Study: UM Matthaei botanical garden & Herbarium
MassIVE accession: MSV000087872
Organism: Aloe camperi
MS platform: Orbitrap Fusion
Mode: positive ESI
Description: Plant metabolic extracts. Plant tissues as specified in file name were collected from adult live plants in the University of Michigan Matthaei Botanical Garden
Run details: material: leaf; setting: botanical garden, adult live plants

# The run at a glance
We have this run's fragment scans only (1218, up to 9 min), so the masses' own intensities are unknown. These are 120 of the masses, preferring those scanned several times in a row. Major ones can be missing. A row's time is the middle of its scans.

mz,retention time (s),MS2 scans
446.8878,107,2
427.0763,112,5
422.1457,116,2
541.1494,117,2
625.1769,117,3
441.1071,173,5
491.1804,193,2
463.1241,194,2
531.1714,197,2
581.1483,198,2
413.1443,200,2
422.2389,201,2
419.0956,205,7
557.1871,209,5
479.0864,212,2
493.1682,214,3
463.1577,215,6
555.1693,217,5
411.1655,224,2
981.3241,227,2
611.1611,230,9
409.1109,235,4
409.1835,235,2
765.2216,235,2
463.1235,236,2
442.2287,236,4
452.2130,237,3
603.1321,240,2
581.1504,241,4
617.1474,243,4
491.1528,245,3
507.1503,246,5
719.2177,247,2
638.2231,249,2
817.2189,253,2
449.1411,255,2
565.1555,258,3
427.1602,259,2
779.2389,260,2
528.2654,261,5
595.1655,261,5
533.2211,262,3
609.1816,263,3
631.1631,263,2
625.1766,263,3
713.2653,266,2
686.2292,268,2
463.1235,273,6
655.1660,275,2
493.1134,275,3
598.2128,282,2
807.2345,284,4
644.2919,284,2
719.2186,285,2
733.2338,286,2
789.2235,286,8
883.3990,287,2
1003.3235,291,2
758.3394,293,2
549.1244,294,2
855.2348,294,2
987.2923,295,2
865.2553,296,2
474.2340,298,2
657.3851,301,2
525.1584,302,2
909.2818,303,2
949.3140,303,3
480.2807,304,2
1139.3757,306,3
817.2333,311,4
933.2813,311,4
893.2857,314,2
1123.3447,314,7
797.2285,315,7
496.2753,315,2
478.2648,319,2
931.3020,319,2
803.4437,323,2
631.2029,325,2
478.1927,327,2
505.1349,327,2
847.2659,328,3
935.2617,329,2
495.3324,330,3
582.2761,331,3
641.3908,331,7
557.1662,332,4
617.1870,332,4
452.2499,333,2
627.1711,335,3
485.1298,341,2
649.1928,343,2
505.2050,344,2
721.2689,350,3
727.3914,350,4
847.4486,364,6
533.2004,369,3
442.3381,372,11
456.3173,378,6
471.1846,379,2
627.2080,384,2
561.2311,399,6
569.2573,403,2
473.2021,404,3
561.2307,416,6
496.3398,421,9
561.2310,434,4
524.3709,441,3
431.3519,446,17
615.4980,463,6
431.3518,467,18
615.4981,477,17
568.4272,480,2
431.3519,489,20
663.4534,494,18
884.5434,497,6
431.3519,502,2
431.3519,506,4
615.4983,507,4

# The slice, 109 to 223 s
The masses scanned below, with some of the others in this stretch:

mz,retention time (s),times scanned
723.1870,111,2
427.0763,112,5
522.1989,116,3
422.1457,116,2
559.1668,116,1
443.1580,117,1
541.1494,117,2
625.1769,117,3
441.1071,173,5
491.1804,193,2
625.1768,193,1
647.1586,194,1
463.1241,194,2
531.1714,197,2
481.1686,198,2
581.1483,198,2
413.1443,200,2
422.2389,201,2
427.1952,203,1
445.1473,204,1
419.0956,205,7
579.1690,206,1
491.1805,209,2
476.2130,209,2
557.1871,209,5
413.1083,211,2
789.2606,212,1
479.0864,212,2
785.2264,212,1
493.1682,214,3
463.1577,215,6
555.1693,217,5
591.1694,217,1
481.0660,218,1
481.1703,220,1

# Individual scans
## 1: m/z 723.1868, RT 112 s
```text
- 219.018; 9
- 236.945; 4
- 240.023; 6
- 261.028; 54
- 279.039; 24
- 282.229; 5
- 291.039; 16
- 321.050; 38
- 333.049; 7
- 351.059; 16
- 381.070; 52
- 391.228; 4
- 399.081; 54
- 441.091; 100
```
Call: Formula C23H38N4O20S ([M+H]+), rings plus double bonds: 7. No structure assigned.
Peaks:
  236.945 C4HN2O8S+
  391.228 C18H35N2O5S+

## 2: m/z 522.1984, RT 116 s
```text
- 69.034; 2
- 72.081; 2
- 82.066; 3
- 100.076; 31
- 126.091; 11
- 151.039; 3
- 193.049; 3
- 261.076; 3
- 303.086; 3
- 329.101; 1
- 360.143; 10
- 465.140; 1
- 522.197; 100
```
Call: Ion C25H32NO11+, likely [M+H]+ of C25H31NO11; structure open. This scan alone may not settle the call.
Ranked candidates for C25H31NO11 [M+H]+:
  COc1cc(C(=O)OCC2OC(Oc3ccc(CCNC(C)=O)cc3)C(O)C(O)C2O)cc(OC)c1O (in silico): 0.16
  none of these: 0.84
Peaks:
  69.034 C4H5O+
  72.081 C4H10N+
  82.066 C5H8N+
  100.076 C5H10NO+
  126.091 C7H12NO+
  151.039 C8H7O3+
  193.049 C10H9O4+
  261.076 C14H13O5+
  303.086 C16H15O6+
  360.143 C19H22NO6+
  522.197 precursor

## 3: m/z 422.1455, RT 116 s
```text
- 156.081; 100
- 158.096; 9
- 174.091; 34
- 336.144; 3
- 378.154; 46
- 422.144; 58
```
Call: Ranked ion formulas (unconfirmed): C20H24NO9+ 0.72. Assuming C20H24NO9+: fragments: 378.154 C19H24NO7+, 174.091 C11H12NO+, 158.096 C11H12N+, 156.081 C11H10N+. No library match.

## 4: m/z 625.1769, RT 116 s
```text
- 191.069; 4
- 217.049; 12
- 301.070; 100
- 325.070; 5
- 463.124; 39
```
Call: Ion formula C28H33O16+; adduct and structure open.
Peaks:
  217.049 C12H9O4+
  301.070 C16H13O6+
  325.070 C18H13O6+
  463.124 C22H23O11+

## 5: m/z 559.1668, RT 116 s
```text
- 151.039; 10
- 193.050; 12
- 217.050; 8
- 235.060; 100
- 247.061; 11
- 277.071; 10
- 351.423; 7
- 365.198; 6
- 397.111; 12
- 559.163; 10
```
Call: Best ion formula, uncertain: C24H31O15+.
Ranked candidates for C24H30O15 [M+H]+:
  COC(=O)Cc1cc(=O)oc2cc(OC3OC(CO)C(OC4OC(CO)C(O)C(O)C4O)C(O)C3O)ccc12: 0.27
  none of these: 0.73
Peaks:
  151.039 C8H7O3+
  193.050 C10H9O4+
  217.050 C12H9O4+
  235.060 C12H11O5+
  247.061 C13H11O5+
  277.071 C14H13O6+
  397.111 C18H21O10+
  559.163 precursor

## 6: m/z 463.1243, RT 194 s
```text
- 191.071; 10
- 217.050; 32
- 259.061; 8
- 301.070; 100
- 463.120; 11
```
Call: Ion formula C22H23O11+; adduct and structure open.
Peaks:
  191.071 C11H11O3+
  217.050 C12H9O4+
  259.061 C14H11O5+
  301.070 C16H13O6+
  463.120 precursor

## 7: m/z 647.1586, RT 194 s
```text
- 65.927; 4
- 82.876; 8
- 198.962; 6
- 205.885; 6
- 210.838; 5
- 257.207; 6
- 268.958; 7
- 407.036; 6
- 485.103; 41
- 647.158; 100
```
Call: Ion formula C28H32NaO16+; adduct and structure open. Another ion of the same compound would help confirm this.

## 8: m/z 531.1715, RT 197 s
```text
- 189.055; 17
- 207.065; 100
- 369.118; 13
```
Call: Ion formula C23H31O14+; adduct and structure open.
Peaks:
  189.055 C11H9O3+
  207.065 C11H11O4+
  369.118 C17H21O9+

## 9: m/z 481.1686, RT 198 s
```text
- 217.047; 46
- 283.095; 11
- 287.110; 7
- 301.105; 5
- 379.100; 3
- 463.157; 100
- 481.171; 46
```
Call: Best ion formula, uncertain: C21H30NaO11+.
Peaks:
  217.047 C10H10NaO4+
  283.095 C15H16NaO4+
  287.110 C11H20NaO7+
  301.105 C15H18NaO5+
  463.157 C21H28NaO10+
  481.171 precursor

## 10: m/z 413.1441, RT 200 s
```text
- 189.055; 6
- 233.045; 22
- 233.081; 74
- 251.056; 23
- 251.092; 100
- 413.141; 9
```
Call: Ion C19H25O10+, likely [M+H]+ of C19H24O10; structure open.
Peaks:
  189.055 C11H9O3+
  233.045 C12H9O5+
  233.081 C13H13O4+
  251.056 C12H11O6+
  251.092 C13H15O5+
  413.141 precursor

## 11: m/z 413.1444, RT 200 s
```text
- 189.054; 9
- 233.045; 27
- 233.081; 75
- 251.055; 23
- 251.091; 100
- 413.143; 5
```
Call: Ion formula C19H25O10+; adduct and structure open.
Peaks:
  189.054 C11H9O3+
  233.045 C12H9O5+
  233.081 C13H13O4+
  251.055 C12H11O6+
  251.091 C13H15O5+
  413.143 precursor

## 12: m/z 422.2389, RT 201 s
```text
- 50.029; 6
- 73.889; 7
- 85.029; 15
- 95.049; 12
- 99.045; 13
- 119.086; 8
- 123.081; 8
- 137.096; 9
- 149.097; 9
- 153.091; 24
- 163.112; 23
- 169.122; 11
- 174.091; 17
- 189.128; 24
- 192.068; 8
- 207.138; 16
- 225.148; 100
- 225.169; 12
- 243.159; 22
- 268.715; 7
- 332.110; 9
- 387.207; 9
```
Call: Ion C19H36NO9+, likely [M+NH4]+ of C19H32O9; structure open.
Peaks:
  85.029 C4H5O2+
  95.049 C6H7O+
  99.045 C5H7O2+
  119.086 C9H11+
  123.081 C8H11O+
  137.096 C9H13O+
  149.097 C10H13O+
  153.091 C9H13O2+
  163.112 C11H15O+
  169.122 C10H17O2+
  174.091 C11H12NO+
  189.128 C13H17O+
  207.138 C13H19O2+
  225.148 C13H21O3+
  243.159 C13H23O4+

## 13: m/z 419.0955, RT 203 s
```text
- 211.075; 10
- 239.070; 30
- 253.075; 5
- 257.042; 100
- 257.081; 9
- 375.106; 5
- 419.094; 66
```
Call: Precursor loses C6H10O5 to 257.042. Ranked ion formulas (unconfirmed): C14H20N4O9P+ 0.09. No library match.

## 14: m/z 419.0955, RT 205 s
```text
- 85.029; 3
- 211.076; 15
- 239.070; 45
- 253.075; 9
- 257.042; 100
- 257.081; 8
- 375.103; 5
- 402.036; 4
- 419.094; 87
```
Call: Precursor loses C6H10O5 to 257.042. Ranked ion formulas (unconfirmed): C16H23N2O7S2+ 0.09. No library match.

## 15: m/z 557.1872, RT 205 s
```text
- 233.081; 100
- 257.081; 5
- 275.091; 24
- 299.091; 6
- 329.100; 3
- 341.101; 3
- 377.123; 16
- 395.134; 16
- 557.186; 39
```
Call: Ion C25H33O14+, likely [M+H]+ of C25H32O14; structure open. Likely class: Organooxygen compounds.
Ranked candidates for C25H32O14 [M+H]+:
  CC(=O)c1c(C)cc2cc(O)cc(OC3OC(COC4OC(CO)C(O)C(O)C4O)C(O)C(O)C3O)c2c1O (in silico): 0.09
  CC(=O)c1c(C)cc2cc(OC3OC(CO)C(O)C(O)C3O)cc(OC3OC(CO)C(O)C(O)C3O)c2c1O: 0.08
  none of these: 0.83
Peaks:
  233.081 C13H13O4+
  257.081 C15H13O4+
  275.091 C15H15O5+
  299.091 C17H15O5+
  377.123 C19H21O8+
  395.134 C19H23O9+
  557.186 precursor

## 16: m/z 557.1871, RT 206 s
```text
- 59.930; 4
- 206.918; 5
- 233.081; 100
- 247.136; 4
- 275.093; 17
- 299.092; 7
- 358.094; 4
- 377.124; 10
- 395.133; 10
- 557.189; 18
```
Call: Ion C25H33O14+, likely [M+H]+ of C25H32O14; structure open. Likely class: Organooxygen compounds.
Ranked candidates for C25H32O14 [M+H]+:
  CC(=O)c1c(C)cc2cc(O)cc(OC3OC(COC4OC(CO)C(O)C(O)C4O)C(O)C(O)C3O)c2c1O (in silico): 0.09
  CC(=O)c1c(C)cc2cc(OC3OC(CO)C(O)C(O)C3O)cc(OC3OC(CO)C(O)C(O)C3O)c2c1O: 0.08
  none of these: 0.83
Peaks:
  233.081 C13H13O4+
  275.093 C15H15O5+
  299.092 C17H15O5+
  377.124 C19H21O8+
  395.133 C19H23O9+
  557.189 precursor

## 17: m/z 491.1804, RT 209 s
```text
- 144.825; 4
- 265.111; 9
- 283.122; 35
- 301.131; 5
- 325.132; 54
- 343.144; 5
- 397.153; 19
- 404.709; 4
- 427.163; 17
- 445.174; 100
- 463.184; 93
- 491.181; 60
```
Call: Precursor loses CO to 463.184, CH2O2 to 445.174, CH2O2 + H2O to 427.163. Ranked ion formulas (unconfirmed): C27H27N2O7+ 0.57. If right, neutral C27H26N2O7, [M+H]+. Assuming C27H27N2O7+: fragment formulas: 463.184 C26H27N2O6+, 445.174 C26H25N2O5+, 343.144 C22H19N2O2+, 325.132 C22H17N2O+. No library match.

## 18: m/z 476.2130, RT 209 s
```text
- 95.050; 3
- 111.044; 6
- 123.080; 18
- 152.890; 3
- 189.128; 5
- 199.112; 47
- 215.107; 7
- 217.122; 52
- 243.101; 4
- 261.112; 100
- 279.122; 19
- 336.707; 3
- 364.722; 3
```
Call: Ion C21H34NO11+, likely [M+NH4]+ of C21H30O11; structure open. Likely class: Prenol lipids.
Ranked candidates for C21H30O11 [M+NH4]+:
  CC(C=CC1(O)C2(C)CC(OC3OC(CO)C(O)C(O)C3O)CC1(C)C(=O)O2)=CC(=O)O: 0.15
  CC(C=CC1(O)C2(C)CC(OCC3OC(O)C(O)C(O)C3O)CC1(C)C(=O)O2)=CC(=O)O: 0.10
  CC1C(OC2OC(CO)C(O)C(O)C2O)CCC2(C)C(O)c3ccoc3C(O)(C(=O)O)C12: 0.06
  none of these: 0.69
Peaks:
  111.044 C6H7O2+
  123.080 C8H11O+
  189.128 C13H17O+
  199.112 C14H15O+
  215.107 C14H15O2+
  217.122 C14H17O2+
  243.101 C15H15O3+
  261.112 C15H17O4+
  279.122 C15H19O5+

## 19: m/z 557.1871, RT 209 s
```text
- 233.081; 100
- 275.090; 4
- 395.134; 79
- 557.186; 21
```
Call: Ion C25H33O14+, likely [M+H]+ of C25H32O14; structure open.
Peaks:
  233.081 C13H13O4+
  395.134 C19H23O9+
  557.186 precursor

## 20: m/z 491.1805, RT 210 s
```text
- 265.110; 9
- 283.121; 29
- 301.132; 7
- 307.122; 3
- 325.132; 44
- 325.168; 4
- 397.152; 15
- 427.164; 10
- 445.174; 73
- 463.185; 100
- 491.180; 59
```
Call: Precursor loses CO to 463.185, CH2O2 to 445.174, CH2O2 + H2O to 427.164. Ranked ion formulas (unconfirmed): C19H31N4O9S+ 0.16. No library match.

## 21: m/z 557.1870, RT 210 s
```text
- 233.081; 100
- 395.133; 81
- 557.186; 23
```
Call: Ion C25H33O14+, likely [M+H]+ of C25H32O14; structure open.
Peaks:
  233.081 C13H13O4+
  395.133 C19H23O9+
  557.186 precursor

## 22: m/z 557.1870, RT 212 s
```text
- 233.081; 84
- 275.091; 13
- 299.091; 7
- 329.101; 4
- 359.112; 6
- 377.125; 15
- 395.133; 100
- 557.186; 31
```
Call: Ion C25H33O14+, likely [M+H]+ of C25H32O14; structure open. Likely class: Organooxygen compounds.
Ranked candidates for C25H32O14 [M+H]+:
  CC(=O)c1c(C)cc2cc(O)cc(OC3OC(COC4OC(CO)C(O)C(O)C4O)C(O)C(O)C3O)c2c1O (in silico): 0.09
  CC(=O)c1c(C)cc2cc(OC3OC(CO)C(O)C(O)C3O)cc(OC3OC(CO)C(O)C(O)C3O)c2c1O: 0.08
  none of these: 0.83
Peaks:
  233.081 C13H13O4+
  275.091 C15H15O5+
  299.091 C17H15O5+
  329.101 C18H17O6+
  359.112 C19H19O7+
  377.125 C19H21O8+
  395.133 C19H23O9+
  557.186 precursor

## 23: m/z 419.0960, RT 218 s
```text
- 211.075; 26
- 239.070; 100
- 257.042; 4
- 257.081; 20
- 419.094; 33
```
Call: Best ion formula, uncertain: C20H19O10+. This scan alone may not settle the call.
Ranked candidates for C20H20O11 [M+H-H2O]+:
  7-O-Methylmangiferin, COc1cc2c(=O)c3c(O)c(C4OC(CO)C(O)C(O)C4O)c(O)cc3oc2cc1O: 0.16
  Irisxanthone, COc1c(O)ccc2c(=O)c3c(O)c(C4OC(CO)C(O)C(O)C4O)c(O)cc3oc12: 0.05
  none of these: 0.79
Peaks:
  211.075 C14H11O2+
  239.070 C15H11O3+
  257.081 C15H13O4+
  419.094 precursor

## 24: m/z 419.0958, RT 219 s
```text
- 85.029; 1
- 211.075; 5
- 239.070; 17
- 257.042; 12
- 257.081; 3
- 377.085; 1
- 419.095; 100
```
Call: Precursor loses C6H10O5 to 257.042. Ranked ion formulas (unconfirmed): C18H20NaO10+ 0.51; C24H19O5S+ 0.13. If right, neutral C18H20O10, [M+Na]+. Assuming C18H20NaO10+: fragment formulas: 257.081 C15H13O4+, 257.042 C12H10NaO5+, 239.070 C15H11O3+, 211.075 C14H11O2+. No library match.

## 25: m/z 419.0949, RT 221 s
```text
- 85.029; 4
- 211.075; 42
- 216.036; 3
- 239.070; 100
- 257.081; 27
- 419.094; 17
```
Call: Best ion formula, uncertain: C20H19O10+. This scan alone may not settle the call.
Ranked candidates for C20H20O11 [M+H-H2O]+:
  7-O-Methylmangiferin, COc1cc2c(=O)c3c(O)c(C4OC(CO)C(O)C(O)C4O)c(O)cc3oc2cc1O: 0.22
  Irisxanthone, COc1c(O)ccc2c(=O)c3c(O)c(C4OC(CO)C(O)C(O)C4O)c(O)cc3oc12: 0.08
  Homomangiferin, COc1cc2oc3cc(O)c(O)cc3c(=O)c2c(O)c1C1OC(CO)C(O)C(O)C1O: 0.03
  none of these: 0.67
Peaks:
  211.075 C14H11O2+
  239.070 C15H11O3+
  257.081 C15H13O4+
  419.094 precursor

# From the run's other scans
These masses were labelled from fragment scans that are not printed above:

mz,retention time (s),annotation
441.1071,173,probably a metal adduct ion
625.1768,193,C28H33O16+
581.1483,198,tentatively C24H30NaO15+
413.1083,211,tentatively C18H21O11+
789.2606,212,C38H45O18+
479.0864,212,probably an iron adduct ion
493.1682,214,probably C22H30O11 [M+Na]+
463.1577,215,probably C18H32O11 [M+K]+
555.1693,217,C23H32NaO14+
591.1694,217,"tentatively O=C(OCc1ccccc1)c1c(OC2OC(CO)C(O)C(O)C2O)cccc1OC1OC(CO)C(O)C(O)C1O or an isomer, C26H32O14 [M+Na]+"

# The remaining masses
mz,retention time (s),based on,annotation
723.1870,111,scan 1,probably C23H38N4O20S [M+H]+
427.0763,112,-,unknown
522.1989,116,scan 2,probably C25H31NO11 [M+H]+
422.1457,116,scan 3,unknown
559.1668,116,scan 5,tentatively C24H31O15+
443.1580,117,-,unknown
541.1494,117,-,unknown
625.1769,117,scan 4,C28H33O16+
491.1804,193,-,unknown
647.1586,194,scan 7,probably C28H32NaO16+
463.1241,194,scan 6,C22H23O11+
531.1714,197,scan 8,C23H31O14+
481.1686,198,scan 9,tentatively C21H30NaO11+
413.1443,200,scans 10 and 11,probably C19H24O10 [M+H]+
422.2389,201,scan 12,probably C19H32O9 [M+NH4]+
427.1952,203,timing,probably [M+Na]+ of the molecule that gives 422.2389 (C19H32O9)
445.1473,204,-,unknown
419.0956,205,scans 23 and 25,tentatively C20H19O10+
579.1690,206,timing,probably [M+Na]+ of the molecule that gives 557.1871 (C25H32O14)
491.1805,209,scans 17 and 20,unknown
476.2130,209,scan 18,probably C21H30O11 [M+NH4]+
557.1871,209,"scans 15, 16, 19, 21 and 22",probably C25H32O14 [M+H]+
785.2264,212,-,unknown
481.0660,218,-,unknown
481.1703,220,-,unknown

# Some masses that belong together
- At 201 s, 2 masses probably come from one molecule, C19H32O9: 422.2389 [M+NH4]+ and 427.1952 [M+Na]+.
- At 209 s, 2 masses probably come from one molecule, C25H32O14: 557.1871 [M+H]+ and 579.1690 [M+Na]+.